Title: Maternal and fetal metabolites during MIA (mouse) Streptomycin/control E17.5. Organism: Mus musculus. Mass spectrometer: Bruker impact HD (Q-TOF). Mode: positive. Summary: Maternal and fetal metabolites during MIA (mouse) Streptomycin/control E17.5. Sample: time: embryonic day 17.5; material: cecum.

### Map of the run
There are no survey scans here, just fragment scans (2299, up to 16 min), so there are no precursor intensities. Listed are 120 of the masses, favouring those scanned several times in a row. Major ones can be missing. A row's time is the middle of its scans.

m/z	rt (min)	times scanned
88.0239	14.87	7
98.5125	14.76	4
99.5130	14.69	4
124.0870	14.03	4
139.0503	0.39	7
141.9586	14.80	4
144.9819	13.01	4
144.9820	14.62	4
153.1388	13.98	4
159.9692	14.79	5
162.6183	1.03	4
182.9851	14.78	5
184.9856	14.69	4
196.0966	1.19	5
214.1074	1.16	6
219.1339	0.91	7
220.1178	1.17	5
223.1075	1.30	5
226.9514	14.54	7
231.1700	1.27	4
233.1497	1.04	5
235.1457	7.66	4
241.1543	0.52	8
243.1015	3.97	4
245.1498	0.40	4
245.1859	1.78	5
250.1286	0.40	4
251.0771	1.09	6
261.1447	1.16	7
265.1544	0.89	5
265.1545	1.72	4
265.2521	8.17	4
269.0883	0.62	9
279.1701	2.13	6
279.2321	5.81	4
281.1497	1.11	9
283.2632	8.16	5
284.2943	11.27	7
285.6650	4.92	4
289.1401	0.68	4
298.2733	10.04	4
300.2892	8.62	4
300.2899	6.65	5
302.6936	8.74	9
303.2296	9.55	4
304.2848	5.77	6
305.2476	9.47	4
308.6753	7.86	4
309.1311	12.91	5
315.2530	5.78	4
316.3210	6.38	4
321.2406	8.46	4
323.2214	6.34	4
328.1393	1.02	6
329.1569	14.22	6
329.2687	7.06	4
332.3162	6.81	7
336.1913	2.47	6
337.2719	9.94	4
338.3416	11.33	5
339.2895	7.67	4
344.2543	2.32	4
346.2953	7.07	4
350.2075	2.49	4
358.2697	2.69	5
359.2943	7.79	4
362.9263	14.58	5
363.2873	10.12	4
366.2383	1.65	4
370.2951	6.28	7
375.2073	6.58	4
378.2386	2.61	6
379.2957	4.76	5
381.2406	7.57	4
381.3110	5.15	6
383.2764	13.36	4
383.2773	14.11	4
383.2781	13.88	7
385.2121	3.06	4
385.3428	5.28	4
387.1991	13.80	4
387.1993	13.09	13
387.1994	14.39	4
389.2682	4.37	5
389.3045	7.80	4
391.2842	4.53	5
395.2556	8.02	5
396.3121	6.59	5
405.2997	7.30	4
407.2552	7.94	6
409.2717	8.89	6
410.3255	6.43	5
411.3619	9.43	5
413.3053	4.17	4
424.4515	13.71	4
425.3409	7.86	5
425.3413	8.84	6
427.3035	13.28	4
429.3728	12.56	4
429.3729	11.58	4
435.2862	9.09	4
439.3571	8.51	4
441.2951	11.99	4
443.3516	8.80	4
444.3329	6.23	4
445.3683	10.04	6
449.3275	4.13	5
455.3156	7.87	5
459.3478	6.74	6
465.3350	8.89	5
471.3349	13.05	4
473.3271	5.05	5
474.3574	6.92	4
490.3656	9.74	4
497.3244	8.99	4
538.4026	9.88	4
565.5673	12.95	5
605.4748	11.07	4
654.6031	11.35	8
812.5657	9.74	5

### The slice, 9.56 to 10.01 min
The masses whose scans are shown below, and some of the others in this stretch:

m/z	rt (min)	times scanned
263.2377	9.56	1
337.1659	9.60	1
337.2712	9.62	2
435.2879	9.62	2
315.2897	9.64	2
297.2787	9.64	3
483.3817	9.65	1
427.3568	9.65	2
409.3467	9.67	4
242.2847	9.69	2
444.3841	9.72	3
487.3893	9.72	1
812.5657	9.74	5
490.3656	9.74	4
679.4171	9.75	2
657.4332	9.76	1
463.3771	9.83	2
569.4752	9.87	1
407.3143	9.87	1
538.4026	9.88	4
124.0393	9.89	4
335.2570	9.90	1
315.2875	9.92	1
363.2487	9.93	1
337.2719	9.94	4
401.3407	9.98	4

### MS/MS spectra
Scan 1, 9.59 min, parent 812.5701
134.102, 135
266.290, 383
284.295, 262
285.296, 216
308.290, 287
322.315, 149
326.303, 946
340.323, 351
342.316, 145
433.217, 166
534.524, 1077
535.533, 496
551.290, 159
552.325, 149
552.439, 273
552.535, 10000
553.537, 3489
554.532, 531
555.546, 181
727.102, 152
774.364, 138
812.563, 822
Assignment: Ion C41H83NO12P+, likely [M+H]+ of C41H82NO12P; structure open.
Peaks:
  326.303: C20H40NO2+
  534.524: C35H68NO2+
  552.535: C35H70NO3+
  554.532: C38H68NO+
  812.563: C41H83NO12P+ precursor

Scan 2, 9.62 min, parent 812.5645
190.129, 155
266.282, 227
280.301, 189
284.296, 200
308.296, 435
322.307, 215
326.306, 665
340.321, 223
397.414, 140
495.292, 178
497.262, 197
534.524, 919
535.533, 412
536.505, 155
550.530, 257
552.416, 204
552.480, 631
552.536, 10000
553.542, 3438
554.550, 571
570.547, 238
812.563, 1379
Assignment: Ion C41H83NO12P+, likely [M+H]+ of C41H82NO12P; structure open.
Peaks:
  308.296: C20H38NO+
  326.306: C20H40NO2+
  534.524: C35H68NO2+
  552.536: C35H70NO3+
  554.550: C35H72NO3+
  812.563: C41H83NO12P+ precursor

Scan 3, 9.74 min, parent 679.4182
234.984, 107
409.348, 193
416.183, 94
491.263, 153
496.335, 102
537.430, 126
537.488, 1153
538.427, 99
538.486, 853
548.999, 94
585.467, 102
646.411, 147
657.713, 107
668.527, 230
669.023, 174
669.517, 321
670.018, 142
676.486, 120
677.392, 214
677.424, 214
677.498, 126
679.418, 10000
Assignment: Composition C39H60NaO8+; not identified further. This ion alone may not settle the call.

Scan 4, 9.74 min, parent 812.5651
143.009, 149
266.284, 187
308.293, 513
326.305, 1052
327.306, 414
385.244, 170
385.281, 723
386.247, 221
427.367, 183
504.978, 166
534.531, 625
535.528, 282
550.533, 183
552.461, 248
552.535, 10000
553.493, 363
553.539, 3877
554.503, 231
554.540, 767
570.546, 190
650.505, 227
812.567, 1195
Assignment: Ion C41H83NO12P+, likely [M+H]+ of C41H82NO12P; structure open.
Peaks:
  308.293: C20H38NO+
  326.305: C20H40NO2+
  327.306: C24H39+
  552.535: C35H70NO3+
  812.567: C41H83NO12P+ precursor

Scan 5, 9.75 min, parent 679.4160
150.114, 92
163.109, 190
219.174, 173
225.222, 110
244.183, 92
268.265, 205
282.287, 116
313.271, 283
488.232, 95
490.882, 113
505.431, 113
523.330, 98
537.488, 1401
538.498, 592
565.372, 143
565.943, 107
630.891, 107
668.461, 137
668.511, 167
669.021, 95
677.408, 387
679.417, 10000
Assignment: Composition C39H60NaO8+; not identified further. This ion alone may not settle the call.

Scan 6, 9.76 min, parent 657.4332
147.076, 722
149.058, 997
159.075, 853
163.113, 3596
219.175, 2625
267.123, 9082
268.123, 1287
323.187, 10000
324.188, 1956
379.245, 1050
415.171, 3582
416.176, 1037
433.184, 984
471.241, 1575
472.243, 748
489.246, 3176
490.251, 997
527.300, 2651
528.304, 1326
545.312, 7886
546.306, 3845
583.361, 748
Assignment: Tentatively CC(C)(C)c1cc(CCC(=O)OCC(CO)(CO)COC(=O)CCc2cc(C(C)(C)C)c(O)c(C(C)(C)C)c2)cc(C(C)(C)C)c1O or a related isomer (C39H60O8, [M+H]+).
Peaks:
  163.113: C11H15O+
  219.175: C15H23O+
  267.123: C14H19O5+
  323.187: C18H27O5+
  379.245: C22H35O5+
  433.184: C23H29O8+
  471.241: C27H35O7+
  489.246: C27H37O8+
  527.300: C31H43O7+
  545.312: C31H45O8+
  583.361: C35H51O7+
Possible structures for C39H60O8 [M+H]+ (probability):
  CC(C)(C)c1cc(CCC(=O)OCC(CO)(CO)COC(=O)CCc2cc(C(C)(C)C)c(O)c(C(C)(C)C)c2)cc(C(C)(C)C)c1O 36%
  CC(C)(C)c1cc(CCC(=O)OCC(C)(COC(=O)CCc2cc(C(C)(C)C)c(O)c(C(C)(C)C)c2)C(O)O)cc(C(C)(C)C)c1O 7%
  not listed 57%

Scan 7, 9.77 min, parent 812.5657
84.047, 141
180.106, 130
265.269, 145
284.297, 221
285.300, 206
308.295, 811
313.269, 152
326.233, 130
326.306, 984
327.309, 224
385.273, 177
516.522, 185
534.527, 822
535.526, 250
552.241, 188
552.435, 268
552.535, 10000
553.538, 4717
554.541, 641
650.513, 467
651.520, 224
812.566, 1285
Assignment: Ion C41H83NO12P+, likely [M+H]+ of C41H82NO12P; structure open.
Peaks:
  308.295: C20H38NO+
  326.306: C20H40NO2+
  534.527: C35H68NO2+
  552.535: C35H70NO3+
  650.513: C35H73NO7P+
  812.566: C41H83NO12P+ precursor

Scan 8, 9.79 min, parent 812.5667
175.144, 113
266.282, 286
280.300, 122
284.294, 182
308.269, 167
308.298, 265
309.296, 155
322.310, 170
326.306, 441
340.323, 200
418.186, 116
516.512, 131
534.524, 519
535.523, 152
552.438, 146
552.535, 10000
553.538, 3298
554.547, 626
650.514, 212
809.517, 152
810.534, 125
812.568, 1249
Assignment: Ion C41H83NO12P+, likely [M+H]+ of C41H82NO12P; structure open.
Peaks:
  326.306: C20H40NO2+
  534.524: C35H68NO2+
  552.535: C35H70NO3+
  812.568: C41H83NO12P+ precursor

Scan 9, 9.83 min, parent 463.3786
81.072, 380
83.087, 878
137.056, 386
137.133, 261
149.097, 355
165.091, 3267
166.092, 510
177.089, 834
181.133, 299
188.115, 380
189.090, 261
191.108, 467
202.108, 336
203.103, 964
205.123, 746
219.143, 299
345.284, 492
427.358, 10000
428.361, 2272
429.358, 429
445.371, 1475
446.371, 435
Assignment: Best ion formula, uncertain: C29H51O4+. This ion alone may not settle the call.
Peaks:
  165.091: C10H13O2+
  191.108: C12H15O2+
  205.123: C13H17O2+
  427.358: C29H47O2+
  445.371: C29H49O3+

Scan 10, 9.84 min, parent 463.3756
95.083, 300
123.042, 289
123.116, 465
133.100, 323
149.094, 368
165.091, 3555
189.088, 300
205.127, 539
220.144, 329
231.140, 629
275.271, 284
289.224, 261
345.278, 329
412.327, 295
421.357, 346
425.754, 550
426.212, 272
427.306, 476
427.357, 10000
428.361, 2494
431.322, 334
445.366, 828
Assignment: Precursor loses 2 H2O to 427.357. Candidate ion formulas, none certain: C24H51N2O6+ 0.20; C27H52NaO4+ 0.08. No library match.

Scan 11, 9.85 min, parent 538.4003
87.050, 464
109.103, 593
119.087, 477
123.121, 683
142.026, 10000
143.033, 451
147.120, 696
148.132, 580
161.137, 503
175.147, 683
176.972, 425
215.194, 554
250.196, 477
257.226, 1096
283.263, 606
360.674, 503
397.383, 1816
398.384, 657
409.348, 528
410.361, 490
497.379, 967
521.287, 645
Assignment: Tentatively CCC(CCC(C)C1CCC2C3CC=C4CC(OP(=O)(O)OCCN)CCC4(C)C3CCC12C)C(C)C or a related isomer (C31H56NO4P, [M+H]+). Likely class: Steroids and steroid derivatives.
Peaks:
  119.087: C9H11+
  142.026: C2H9NO4P+
  257.226: C19H29+
  397.383: C29H49+
  409.348: C29H45O+
  497.379: C29H54O4P+
Possible structures for C31H56NO4P [M+H]+ (probability):
  CCC(CCC(C)C1CCC2C3CC=C4CC(OP(=O)(O)OCCN)CCC4(C)C3CCC12C)C(C)C 18%
  not listed 82%

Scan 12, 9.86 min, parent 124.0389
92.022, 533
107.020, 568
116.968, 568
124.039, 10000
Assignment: Best ion formula, uncertain: C6H6NO2+.

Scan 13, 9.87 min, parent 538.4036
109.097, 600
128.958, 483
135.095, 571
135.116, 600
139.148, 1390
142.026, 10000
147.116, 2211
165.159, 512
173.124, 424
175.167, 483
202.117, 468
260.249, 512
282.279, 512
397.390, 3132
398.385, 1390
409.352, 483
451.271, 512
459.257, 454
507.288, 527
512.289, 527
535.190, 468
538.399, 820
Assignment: Ion C31H57NO4P+, likely [M+H]+ of C31H56NO4P; structure open.
Peaks:
  135.116: C10H15+
  139.148: C10H19+
  142.026: C2H9NO4P+
  147.116: C11H15+
  282.279: C18H36NO+
  538.399: C31H57NO4P+ precursor
Possible structures (probability):
  C=COP(=O)(OCC)OC1CCC2(C)C(=CCC3C2CCC2(C)C(C(C)CCCC(C)C)CCC32)C1 as [M+NH4]+ 10%
  CCC(CCC(C)C1CCC2C3CC=C4CC(OP(=O)(O)OCCN)CCC4(C)C3CCC12C)C(C)C as [M+H]+ 5%
  not listed 85%

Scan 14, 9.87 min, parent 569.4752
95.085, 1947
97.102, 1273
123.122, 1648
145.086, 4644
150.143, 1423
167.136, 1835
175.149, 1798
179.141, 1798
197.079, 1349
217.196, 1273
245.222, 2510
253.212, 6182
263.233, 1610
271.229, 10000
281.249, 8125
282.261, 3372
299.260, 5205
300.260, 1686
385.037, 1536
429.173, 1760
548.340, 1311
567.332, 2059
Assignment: Small ions: 97.102 C7H13+, 95.085 C7H11+. Formula: undetermined. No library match.

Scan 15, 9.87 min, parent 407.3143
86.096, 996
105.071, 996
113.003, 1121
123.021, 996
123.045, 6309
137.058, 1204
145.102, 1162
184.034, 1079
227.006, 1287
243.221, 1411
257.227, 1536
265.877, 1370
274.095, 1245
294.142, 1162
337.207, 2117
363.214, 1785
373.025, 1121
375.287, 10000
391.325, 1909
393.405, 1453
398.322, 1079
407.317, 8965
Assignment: Ion C25H43O4+, likely [M+H]+ of C25H42O4; structure open. A better scan would help confirm this.
Peaks:
  105.071: C8H9+
  123.045: C7H7O2+
  137.058: C8H9O2+
  145.102: C11H13+
  257.227: C19H29+
  375.287: C24H39O3+
  407.317: C25H43O4+ precursor
Possible structures for C25H42O4 [M+H]+ (probability):
  O=C(O)CCCCCCCCCCCCCCCCCCc1ccc(O)c(O)c1 (in silico) 4%
  3-(3,4-dihydroxyphenyl)propyl hexadecanoate, CCCCCCCCCCCCCCCC(=O)OCCCc1ccc(O)c(O)c1 3%
  CCCCCCCCCCCCCCCCOC(=O)CCc1ccc(O)c(O)c1 3%
  not listed 90%

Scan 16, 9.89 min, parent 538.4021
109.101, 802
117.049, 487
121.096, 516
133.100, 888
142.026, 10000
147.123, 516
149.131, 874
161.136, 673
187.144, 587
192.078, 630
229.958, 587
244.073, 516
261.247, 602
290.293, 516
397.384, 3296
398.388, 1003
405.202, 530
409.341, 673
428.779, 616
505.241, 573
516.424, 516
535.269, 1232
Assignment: Tentatively CCC(CCC(C)C1CCC2C3CC=C4CC(OP(=O)(O)OCCN)CCC4(C)C3CCC12C)C(C)C or a related isomer (C31H56NO4P, [M+H]+).
Peaks:
  109.101: C8H13+
  133.100: C10H13+
  142.026: C2H9NO4P+
  149.131: C11H17+
  192.078: C7H15NO3P+
  244.073: C10H15NO4P+
  397.384: C29H49+
Possible structures for C31H56NO4P [M+H]+ (probability):
  CCC(CCC(C)C1CCC2C3CC=C4CC(OP(=O)(O)OCCN)CCC4(C)C3CCC12C)C(C)C 15%
  not listed 85%

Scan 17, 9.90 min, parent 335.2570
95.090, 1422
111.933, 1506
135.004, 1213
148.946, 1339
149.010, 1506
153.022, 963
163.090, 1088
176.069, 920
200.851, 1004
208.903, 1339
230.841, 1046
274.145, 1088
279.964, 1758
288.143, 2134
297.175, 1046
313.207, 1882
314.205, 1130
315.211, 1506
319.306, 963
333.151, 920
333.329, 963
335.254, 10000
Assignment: Best ion formula, uncertain: C19H36NaO3+. This ion alone may not settle the call. Much of the strong signal is not assigned to this ion.

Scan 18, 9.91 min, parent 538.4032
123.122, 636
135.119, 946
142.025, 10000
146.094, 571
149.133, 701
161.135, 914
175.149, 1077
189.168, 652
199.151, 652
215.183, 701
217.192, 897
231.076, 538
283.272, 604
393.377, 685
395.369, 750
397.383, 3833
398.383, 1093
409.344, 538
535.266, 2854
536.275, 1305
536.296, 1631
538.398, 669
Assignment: Composition C31H57NO4P+; not identified further.

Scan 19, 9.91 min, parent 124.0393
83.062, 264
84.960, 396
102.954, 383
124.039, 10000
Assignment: Best ion formula, uncertain: C6H6NO2+.

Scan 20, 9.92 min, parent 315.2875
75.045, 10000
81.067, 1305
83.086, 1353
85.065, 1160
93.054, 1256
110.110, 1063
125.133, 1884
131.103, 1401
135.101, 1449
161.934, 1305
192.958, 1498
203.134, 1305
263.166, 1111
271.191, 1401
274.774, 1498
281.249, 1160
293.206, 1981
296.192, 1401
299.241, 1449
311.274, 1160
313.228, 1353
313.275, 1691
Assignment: Small ions: 135.101 C6H15O3+, 125.133 C9H17+, 93.054 C3H9O3+, 83.086 C6H11+, 75.045 C3H7O2+. Candidate ion formulas, none certain: C19H39O3+ 0.17. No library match.

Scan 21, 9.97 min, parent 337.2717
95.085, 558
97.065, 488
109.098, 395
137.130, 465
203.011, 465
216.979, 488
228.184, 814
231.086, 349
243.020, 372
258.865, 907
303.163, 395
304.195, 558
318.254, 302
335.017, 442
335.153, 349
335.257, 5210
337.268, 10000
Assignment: Small ions: 95.085 C7H11+. Candidate ion formulas, none certain: C21H37O3+ 0.13. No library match.

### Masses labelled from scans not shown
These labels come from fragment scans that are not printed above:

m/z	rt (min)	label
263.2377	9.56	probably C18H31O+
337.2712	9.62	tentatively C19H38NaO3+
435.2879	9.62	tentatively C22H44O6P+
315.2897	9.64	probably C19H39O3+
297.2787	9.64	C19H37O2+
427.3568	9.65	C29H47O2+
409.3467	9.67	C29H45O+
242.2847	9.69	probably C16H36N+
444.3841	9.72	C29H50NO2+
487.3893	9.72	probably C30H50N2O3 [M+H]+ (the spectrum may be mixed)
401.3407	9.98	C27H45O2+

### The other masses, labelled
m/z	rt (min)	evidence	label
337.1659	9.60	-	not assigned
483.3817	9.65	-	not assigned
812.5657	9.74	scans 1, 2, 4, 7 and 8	probably C41H82NO12P [M+H]+
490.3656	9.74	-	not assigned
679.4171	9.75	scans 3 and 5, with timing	probably [M+Na]+ of the molecule that gives 657.4332 (C39H60O8), usually a lab contaminant
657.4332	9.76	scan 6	tentatively CC(C)(C)c1cc(CCC(=O)OCC(CO)(CO)COC(=O)CCc2cc(C(C)(C)C)c(O)c(C(C)(C)C)c2)cc(C(C)(C)C)c1O or an isomer, C39H60O8 [M+H]+, usually a lab contaminant
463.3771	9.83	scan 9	tentatively C29H51O4+
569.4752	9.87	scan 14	not assigned
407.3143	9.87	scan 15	probably C25H42O4 [M+H]+
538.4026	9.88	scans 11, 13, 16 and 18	tentatively CCC(CCC(C)C1CCC2C3CC=C4CC(OP(=O)(O)OCCN)CCC4(C)C3CCC12C)C(C)C or an isomer, C31H56NO4P [M+H]+
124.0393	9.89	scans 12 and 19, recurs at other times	tentatively C6H6NO2+ (perhaps background, or a peak's tail)
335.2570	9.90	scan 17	tentatively C19H36NaO3+ (the spectrum may be mixed)
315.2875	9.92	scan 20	not assigned
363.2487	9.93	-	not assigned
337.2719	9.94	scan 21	not assigned

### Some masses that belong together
- At 9.76 min, 2 masses probably come from one molecule, tentatively CC(C)(C)c1cc(CCC(=O)OCC(CO)(CO)COC(=O)CCc2cc(C(C)(C)C)c(O)c(C(C)(C)C)c2)cc(C(C)(C)C)c1O or an isomer (C39H60O8), usually a lab contaminant: 657.4332 [M+H]+ and 679.4171 [M+Na]+.